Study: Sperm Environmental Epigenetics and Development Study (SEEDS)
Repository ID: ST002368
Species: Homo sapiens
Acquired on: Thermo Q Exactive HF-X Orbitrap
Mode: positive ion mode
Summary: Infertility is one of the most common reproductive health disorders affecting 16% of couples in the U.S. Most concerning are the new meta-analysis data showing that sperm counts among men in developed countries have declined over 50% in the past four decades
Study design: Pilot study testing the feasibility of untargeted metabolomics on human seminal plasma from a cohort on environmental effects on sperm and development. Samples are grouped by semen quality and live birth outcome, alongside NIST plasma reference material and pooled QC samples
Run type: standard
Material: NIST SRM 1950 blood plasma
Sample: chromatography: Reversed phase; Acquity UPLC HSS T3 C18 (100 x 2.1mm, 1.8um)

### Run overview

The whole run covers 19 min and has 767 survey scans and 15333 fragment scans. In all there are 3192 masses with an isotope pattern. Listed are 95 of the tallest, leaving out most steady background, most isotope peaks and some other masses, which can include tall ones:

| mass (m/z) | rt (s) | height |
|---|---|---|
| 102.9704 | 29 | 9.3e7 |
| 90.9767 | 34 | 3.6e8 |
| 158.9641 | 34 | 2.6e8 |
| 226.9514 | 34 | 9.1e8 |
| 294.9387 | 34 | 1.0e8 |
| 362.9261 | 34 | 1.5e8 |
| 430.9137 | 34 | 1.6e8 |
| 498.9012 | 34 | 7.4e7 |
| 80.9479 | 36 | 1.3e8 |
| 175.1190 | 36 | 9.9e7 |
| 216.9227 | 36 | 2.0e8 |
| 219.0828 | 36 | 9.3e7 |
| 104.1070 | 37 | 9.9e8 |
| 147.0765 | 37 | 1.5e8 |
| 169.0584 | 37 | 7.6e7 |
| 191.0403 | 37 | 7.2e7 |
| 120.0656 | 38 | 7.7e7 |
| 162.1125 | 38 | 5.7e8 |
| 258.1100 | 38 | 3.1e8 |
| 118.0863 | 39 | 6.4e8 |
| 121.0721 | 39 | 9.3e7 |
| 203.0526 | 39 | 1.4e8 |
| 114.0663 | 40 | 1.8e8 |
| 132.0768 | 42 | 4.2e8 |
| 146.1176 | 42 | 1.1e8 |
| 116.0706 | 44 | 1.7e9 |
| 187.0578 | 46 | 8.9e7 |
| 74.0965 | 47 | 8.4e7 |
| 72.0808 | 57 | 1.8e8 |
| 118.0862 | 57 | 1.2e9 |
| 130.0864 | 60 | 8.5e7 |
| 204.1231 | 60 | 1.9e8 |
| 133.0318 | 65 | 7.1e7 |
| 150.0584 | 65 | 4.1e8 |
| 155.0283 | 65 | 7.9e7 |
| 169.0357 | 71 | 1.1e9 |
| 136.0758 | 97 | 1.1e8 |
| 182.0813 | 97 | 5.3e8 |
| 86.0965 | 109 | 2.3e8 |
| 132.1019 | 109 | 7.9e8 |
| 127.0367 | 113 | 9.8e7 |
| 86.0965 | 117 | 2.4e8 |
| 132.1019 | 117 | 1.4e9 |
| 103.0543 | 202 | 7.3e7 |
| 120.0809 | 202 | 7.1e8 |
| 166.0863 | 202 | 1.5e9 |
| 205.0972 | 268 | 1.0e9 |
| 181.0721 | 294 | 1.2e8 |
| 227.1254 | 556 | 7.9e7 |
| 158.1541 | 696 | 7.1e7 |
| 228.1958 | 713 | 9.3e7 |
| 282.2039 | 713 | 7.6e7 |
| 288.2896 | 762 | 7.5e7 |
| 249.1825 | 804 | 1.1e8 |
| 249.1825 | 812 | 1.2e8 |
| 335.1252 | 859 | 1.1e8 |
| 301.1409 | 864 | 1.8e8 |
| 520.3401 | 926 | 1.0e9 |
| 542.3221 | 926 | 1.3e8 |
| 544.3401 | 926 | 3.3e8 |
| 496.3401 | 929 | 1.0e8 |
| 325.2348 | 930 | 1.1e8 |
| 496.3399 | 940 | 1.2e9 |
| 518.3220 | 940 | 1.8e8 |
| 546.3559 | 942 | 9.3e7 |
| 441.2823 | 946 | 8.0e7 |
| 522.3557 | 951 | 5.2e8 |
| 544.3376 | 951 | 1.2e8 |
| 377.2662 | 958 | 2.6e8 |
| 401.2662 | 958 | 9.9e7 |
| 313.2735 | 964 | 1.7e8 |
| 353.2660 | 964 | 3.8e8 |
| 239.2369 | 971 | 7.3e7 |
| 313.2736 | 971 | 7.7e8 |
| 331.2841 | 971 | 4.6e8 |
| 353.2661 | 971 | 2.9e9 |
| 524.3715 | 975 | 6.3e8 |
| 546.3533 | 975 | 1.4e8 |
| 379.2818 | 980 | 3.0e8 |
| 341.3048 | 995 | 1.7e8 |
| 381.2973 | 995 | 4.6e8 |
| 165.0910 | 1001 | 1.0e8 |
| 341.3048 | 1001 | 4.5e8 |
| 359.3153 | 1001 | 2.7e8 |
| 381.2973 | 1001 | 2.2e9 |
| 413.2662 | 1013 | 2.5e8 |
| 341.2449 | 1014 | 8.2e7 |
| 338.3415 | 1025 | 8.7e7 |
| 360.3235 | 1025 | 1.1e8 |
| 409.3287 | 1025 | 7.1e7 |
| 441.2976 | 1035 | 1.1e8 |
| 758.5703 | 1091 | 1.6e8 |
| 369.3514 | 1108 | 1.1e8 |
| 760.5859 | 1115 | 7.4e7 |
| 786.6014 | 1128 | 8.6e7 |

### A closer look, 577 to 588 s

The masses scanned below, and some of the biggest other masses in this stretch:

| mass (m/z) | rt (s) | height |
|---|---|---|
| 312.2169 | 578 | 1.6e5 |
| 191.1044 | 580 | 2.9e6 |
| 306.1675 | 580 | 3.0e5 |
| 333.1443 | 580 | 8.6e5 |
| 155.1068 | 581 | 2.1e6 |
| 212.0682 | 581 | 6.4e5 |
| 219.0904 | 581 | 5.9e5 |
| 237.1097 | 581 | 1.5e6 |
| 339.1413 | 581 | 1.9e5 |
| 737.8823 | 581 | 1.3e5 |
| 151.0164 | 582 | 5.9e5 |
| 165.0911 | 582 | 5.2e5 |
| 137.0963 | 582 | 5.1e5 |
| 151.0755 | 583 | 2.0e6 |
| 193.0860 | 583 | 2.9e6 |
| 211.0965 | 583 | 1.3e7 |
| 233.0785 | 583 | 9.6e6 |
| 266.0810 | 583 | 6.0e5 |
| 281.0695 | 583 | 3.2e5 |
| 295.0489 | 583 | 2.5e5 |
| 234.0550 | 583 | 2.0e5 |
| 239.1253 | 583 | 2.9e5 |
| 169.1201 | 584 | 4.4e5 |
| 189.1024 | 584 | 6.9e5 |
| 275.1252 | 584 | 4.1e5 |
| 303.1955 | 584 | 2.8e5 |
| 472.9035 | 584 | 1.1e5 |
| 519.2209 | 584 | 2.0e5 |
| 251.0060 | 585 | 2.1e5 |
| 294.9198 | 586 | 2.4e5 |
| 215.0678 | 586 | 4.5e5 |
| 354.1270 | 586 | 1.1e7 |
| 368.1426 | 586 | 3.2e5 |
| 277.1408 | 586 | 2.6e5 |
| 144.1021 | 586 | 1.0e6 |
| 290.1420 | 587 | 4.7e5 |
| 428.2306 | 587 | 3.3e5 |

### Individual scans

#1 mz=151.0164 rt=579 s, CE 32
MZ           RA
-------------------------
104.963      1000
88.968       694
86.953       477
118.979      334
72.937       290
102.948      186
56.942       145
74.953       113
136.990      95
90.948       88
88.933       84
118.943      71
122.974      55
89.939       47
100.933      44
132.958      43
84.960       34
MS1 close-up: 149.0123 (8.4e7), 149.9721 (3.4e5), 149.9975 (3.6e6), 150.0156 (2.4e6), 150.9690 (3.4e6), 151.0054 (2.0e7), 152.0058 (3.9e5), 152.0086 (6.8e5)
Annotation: Reads as inorganic or metal-containing ion. The spectrum may be mixed.

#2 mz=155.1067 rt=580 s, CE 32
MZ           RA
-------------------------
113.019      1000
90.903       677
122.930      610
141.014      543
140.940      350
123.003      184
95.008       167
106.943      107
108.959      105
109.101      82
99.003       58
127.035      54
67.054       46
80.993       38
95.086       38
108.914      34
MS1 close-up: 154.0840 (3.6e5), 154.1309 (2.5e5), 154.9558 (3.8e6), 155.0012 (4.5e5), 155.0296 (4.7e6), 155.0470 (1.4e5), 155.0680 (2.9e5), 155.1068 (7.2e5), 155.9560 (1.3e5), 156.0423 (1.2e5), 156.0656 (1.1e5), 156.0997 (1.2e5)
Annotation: Composition C9H15O2+; not identified further. May be an in-source fragment. Some main peaks are unassigned, so the spectrum may be mixed. The spectrum may be mixed.

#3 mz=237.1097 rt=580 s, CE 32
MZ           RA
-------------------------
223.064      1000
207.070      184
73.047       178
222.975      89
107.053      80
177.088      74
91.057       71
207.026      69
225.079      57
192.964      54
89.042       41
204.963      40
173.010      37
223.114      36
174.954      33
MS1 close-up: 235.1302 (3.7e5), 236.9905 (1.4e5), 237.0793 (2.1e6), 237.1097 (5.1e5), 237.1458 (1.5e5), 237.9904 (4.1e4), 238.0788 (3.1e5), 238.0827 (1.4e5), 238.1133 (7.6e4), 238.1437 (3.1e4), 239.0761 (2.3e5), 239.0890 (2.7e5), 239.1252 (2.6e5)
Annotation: Reads as siloxane background ion. The spectrum may be mixed.

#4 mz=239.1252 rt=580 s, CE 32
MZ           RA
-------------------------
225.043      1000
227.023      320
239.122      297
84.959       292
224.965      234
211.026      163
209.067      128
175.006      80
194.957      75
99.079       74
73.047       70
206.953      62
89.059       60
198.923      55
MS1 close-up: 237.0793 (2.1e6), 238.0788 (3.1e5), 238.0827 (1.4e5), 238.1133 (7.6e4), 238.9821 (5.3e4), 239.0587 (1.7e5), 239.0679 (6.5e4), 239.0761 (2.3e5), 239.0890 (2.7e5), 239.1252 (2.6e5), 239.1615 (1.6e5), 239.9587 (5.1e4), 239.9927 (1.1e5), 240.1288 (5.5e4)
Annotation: Reads as siloxane background ion. The spectrum may be mixed.

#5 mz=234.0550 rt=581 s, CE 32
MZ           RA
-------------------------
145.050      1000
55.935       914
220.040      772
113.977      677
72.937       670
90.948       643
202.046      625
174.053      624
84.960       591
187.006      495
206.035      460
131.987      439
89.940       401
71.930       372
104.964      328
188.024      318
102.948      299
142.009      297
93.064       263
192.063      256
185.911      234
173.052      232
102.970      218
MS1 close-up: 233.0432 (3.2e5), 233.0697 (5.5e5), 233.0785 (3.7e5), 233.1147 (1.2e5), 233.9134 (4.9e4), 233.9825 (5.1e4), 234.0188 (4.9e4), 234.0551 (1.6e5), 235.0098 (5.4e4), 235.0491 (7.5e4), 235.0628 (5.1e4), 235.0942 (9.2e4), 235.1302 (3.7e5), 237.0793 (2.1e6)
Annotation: Probably not a sample metabolite as such: iron adduct ion, FeC8H18O4+. The spectrum may be mixed.

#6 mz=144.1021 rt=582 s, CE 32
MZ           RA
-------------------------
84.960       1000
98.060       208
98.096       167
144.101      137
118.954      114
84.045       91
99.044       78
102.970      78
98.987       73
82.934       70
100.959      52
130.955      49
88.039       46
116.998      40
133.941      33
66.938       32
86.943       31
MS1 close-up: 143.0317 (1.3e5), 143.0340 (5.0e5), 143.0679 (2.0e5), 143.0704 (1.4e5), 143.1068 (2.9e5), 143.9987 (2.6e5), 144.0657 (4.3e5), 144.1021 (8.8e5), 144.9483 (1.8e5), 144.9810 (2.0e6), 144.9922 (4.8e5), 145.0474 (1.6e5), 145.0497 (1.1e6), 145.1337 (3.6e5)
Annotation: Composition C7H14NO2+; not identified further. Some main peaks are unassigned, so the spectrum may be mixed. The spectrum may be mixed.

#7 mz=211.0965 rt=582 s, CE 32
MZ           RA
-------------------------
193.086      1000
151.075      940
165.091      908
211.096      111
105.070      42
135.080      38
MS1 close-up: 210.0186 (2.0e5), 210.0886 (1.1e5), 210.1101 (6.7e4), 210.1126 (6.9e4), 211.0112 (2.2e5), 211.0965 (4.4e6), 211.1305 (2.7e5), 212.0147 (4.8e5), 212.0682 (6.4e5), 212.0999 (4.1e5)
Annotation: [M+H]+ of C11H14O4; a weak lead is 3-(3,5-dimethoxyphenyl)propanoic acid, COc1cc(CCC(=O)O)cc(OC)c1 or something close to it. Class: Phenylpropanoic acids.
Fragment ions:
- 105.070 = C8H9+
- 151.075 = C9H11O2+ (C2H4O2 lost)
- 165.091 = C10H13O2+ (CH2O2 lost)
- 193.086 = C11H13O3+ (H2O lost)
- 211.096 = C11H15O4+ (precursor)
Possible structures for C11H14O4 [M+H]+ (probability):
- 3-(3,5-dimethoxyphenyl)propanoic acid, COc1cc(CCC(=O)O)cc(OC)c1 (38%)
- other (62%)

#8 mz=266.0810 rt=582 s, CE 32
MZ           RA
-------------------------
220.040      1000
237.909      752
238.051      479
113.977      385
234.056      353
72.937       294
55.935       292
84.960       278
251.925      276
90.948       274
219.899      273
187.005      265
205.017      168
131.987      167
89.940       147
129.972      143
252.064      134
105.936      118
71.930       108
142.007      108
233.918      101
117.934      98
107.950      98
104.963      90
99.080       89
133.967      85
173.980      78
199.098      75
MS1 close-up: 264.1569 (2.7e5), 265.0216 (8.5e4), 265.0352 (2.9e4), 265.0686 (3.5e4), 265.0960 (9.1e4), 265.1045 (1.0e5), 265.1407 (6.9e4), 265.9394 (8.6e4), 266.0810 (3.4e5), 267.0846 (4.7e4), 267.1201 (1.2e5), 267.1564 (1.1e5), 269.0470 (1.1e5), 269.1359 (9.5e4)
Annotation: Probably not a sample metabolite as such: iron adduct ion, FeC9H22O5+.

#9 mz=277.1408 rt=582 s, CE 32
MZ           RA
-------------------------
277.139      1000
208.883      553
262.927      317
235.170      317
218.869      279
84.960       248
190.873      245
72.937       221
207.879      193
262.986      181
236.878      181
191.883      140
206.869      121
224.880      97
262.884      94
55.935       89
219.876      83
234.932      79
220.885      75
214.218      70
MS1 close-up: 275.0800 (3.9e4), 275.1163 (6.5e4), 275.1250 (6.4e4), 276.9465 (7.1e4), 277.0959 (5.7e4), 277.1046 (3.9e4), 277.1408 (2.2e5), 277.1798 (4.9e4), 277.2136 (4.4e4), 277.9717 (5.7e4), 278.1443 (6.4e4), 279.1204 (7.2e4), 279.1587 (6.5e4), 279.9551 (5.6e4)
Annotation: Reads as inorganic or metal-containing ion. The spectrum may be mixed.

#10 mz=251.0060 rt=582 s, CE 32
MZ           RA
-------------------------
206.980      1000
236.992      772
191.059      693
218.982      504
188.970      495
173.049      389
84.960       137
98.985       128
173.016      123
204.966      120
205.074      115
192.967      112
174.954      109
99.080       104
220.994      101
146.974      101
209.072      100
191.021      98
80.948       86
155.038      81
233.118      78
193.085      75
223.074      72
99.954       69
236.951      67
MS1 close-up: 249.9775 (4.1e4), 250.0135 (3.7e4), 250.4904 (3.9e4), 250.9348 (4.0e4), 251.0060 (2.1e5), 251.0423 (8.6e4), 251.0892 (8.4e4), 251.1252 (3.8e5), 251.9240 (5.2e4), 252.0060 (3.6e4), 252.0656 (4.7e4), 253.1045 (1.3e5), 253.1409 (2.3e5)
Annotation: Reads as inorganic or metal-containing ion. The spectrum may be mixed.

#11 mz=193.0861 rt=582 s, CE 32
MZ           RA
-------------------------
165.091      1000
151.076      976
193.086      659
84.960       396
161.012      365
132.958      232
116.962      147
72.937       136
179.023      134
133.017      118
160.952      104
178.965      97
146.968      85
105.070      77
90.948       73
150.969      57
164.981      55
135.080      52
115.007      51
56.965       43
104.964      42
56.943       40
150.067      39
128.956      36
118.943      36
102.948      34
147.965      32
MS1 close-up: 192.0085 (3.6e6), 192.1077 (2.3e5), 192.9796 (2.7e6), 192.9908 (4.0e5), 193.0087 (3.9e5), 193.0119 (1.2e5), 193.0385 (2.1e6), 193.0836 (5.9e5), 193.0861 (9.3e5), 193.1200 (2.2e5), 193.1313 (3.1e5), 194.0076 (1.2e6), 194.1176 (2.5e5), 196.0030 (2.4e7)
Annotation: Comes out with scan 7, and together they fit one molecule, C11H14O4, as [M+H]+ there and [M+H-H2O]+ here. [M+H-H2O]+ of C11H14O4; best candidate, uncertain: 3-(3,5-dimethoxyphenyl)propanoic acid, COc1cc(CCC(=O)O)cc(OC)c1. The spectrum may be mixed.
Fragment ions:
- 105.070 = C8H9+ (C3H4O3 lost)
- 135.080 = C9H11O+ (C2H2O2 lost)
- 151.076 = C9H11O2+ (C2H2O lost)
- 165.091 = C10H13O2+ (CO lost)
- 193.086 = C11H13O3+ (precursor)
Possible structures for C11H14O4 [M+H-H2O]+ (probability):
- 3-(3,5-dimethoxyphenyl)propanoic acid, COc1cc(CCC(=O)O)cc(OC)c1 (67%)
- other (33%)

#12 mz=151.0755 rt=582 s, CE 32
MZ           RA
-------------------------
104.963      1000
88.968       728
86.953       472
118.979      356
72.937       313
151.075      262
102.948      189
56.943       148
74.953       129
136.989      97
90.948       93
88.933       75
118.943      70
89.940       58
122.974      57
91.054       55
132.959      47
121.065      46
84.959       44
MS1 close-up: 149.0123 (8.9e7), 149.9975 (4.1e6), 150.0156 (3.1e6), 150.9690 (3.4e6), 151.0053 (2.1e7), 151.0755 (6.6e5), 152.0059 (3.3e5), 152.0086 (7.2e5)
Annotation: Appears at about the same time as scan 7, which has this ion among its fragments, so it may be a piece broken off in the ion source. From this scan alone: Composition C9H11O2+; not identified further. May be an in-source fragment. Some main peaks are unassigned, so the spectrum may be mixed. The spectrum may be mixed.

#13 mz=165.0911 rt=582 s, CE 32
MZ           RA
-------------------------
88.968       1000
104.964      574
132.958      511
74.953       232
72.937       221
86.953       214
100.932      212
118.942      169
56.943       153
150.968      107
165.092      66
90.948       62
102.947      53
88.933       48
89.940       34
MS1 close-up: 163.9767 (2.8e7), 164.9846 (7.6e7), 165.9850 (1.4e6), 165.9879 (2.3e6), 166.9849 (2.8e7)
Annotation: Composition C10H13O2+; not identified further. May be an in-source fragment. Some main peaks are unassigned, so the spectrum may be mixed. The spectrum may be mixed.

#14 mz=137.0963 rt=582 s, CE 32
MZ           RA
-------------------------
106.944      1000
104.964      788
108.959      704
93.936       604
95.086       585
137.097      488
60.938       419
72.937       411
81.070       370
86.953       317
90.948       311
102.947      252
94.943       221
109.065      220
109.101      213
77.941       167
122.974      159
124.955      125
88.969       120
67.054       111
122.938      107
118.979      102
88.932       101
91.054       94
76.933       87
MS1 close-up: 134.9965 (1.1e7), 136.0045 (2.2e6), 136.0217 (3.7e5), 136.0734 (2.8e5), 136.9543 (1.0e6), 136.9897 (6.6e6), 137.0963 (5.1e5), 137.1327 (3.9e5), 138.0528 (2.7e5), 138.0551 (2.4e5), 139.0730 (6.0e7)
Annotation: Best ion formula, uncertain: C9H13O+. Some main peaks are unassigned, so the spectrum may be mixed. The spectrum may be mixed.

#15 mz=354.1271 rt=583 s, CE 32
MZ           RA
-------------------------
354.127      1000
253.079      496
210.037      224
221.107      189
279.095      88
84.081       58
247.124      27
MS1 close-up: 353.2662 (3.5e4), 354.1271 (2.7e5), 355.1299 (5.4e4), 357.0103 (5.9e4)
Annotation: Likely formula C19H19N3O2S ([M+H]+, ion C19H20N3O2S+).
Fragment ions:
- 84.081 = C5H10N+
- 210.037 = C13H8NS+
- 221.107 = C15H13N2+
- 247.124 = C17H15N2+
- 253.079 = C15H13N2S+
- 279.095 = C17H15N2S+ (C2H5NO2 lost)
- 354.127 = C19H20N3O2S+ (precursor)
Possible structures for C19H19N3O2S [M+H]+ (probability):
- O=C(O)CN1CCN(C2=Nc3ccccc3Sc3ccccc32)CC1 (in silico) (20%)
- other (80%)

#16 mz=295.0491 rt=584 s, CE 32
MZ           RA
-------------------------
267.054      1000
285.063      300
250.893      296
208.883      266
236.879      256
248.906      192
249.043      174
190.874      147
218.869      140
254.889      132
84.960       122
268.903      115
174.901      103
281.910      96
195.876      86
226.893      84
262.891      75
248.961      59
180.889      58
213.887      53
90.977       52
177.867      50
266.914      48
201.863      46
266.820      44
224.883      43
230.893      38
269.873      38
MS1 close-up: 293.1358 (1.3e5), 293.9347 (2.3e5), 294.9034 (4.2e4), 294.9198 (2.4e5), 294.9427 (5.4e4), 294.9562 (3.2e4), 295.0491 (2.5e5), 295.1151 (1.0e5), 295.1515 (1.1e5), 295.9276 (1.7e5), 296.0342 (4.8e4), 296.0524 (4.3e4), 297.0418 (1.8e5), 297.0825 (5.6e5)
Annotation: Reads as inorganic or metal-containing ion. The spectrum may be mixed.

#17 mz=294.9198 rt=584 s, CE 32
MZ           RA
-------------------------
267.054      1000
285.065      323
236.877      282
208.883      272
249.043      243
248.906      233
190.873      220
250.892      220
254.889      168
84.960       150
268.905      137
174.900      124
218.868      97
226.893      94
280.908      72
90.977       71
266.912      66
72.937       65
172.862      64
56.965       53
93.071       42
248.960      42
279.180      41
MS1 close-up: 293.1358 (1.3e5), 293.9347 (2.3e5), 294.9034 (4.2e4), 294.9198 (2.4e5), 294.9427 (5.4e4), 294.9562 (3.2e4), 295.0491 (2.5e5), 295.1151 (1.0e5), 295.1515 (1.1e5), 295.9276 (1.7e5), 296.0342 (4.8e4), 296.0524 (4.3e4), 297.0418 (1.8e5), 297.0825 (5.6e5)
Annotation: Reads as inorganic or metal-containing ion. The spectrum may be mixed.

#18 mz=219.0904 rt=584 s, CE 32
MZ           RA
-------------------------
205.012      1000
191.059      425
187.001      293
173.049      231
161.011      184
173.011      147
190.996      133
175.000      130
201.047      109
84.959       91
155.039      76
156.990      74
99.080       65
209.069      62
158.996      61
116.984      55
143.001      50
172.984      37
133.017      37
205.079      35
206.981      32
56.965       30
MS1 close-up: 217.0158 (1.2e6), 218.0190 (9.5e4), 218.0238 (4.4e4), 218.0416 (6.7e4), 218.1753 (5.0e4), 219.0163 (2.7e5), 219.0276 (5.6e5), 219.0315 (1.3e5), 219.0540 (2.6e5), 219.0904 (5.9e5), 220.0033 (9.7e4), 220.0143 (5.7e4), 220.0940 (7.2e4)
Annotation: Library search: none. Formula: undetermined. Precursor loses C2H4 to 191.059. Low-mass fragments fit 99.080 C6H11O+. The spectrum may be mixed.

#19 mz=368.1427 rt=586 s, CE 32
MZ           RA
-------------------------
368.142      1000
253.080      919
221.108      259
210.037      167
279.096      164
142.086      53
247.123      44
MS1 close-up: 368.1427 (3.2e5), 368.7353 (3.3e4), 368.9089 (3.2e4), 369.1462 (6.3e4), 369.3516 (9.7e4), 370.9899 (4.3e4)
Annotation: Likely formula C20H21N3O2S ([M+H]+, ion C20H22N3O2S+).
Fragment ions:
- 142.086 = C7H12NO2+
- 210.037 = C13H8NS+
- 221.108 = C15H13N2+
- 247.123 = C17H15N2+
- 253.080 = C15H13N2S+
- 279.096 = C17H15N2S+ (C3H7NO2 lost)
- 368.142 = C20H22N3O2S+ (precursor)
Possible structures for C20H21N3O2S [M+H]+ (probability):
- O=C(O)CCN1CCN(C2=Nc3ccccc3Sc3ccccc32)CC1 (36%)
- COC(=O)CN1CCN(C2=Nc3ccccc3Sc3ccccc32)CC1 (in silico) (14%)
- other (50%)

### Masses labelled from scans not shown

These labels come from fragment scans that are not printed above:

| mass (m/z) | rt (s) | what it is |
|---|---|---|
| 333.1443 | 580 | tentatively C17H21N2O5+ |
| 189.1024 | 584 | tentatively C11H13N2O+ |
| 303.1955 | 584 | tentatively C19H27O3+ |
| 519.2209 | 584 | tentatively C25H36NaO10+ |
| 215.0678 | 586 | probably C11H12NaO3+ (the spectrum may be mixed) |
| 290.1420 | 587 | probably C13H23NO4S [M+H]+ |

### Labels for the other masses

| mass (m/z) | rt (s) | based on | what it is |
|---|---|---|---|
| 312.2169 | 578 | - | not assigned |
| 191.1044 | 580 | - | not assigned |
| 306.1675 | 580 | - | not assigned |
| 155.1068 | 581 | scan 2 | probably C9H15O2+ (the spectrum may be mixed) |
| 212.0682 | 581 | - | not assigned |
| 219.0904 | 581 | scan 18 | not assigned |
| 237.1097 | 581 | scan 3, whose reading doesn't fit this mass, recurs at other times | not assigned (perhaps background, or a peak's tail) |
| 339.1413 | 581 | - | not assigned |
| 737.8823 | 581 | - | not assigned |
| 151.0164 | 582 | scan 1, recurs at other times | probably an inorganic or metal-containing ion (perhaps background, or a peak's tail) |
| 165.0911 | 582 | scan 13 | probably C10H13O2+ (the spectrum may be mixed) |
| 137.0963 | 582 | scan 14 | tentatively C9H13O+ (the spectrum may be mixed) |
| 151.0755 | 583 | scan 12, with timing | C9H11O2+, probably an in-source fragment of the molecule that gives 211.0965 (tentatively 3-(3,5-dimethoxyphenyl)propanoic acid or an isomer) |
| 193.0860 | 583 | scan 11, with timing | probably [M+H-H2O]+ of the molecule that gives 211.0965 (tentatively 3-(3,5-dimethoxyphenyl)propanoic acid or an isomer) |
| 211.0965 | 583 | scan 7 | tentatively 3-(3,5-dimethoxyphenyl)propanoic acid or an isomer, C11H14O4 [M+H]+ |
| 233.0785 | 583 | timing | probably [M+Na]+ of the molecule that gives 211.0965 (tentatively 3-(3,5-dimethoxyphenyl)propanoic acid or an isomer) |
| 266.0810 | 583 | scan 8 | probably an iron adduct ion |
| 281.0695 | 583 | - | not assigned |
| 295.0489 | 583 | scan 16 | probably an inorganic or metal-containing ion |
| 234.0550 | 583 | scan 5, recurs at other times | probably an iron adduct ion (perhaps background, or a peak's tail) |
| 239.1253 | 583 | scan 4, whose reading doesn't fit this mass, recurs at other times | not assigned (perhaps background, or a peak's tail) |
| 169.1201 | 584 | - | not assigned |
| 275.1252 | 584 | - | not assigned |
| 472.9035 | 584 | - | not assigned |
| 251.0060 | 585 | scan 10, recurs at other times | probably an inorganic or metal-containing ion (perhaps background, or a peak's tail) |
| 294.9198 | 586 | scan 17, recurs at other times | probably an inorganic or metal-containing ion (perhaps background, or a peak's tail) |
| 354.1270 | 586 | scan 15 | probably C19H19N3O2S [M+H]+ |
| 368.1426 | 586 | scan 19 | probably C20H21N3O2S [M+H]+ |
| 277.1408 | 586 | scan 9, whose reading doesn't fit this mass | not assigned |
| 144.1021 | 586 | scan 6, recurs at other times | probably C7H14NO2+ (the spectrum may be mixed) (perhaps background, or a peak's tail) |
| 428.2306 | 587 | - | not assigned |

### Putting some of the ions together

- At 583 s, 4 masses probably come from one molecule, tentatively 3-(3,5-dimethoxyphenyl)propanoic acid or an isomer (C11H14O4): 211.0965 [M+H]+, 233.0785 [M+Na]+, 193.0860 [M+H-H2O]+ and 151.0755 fragment.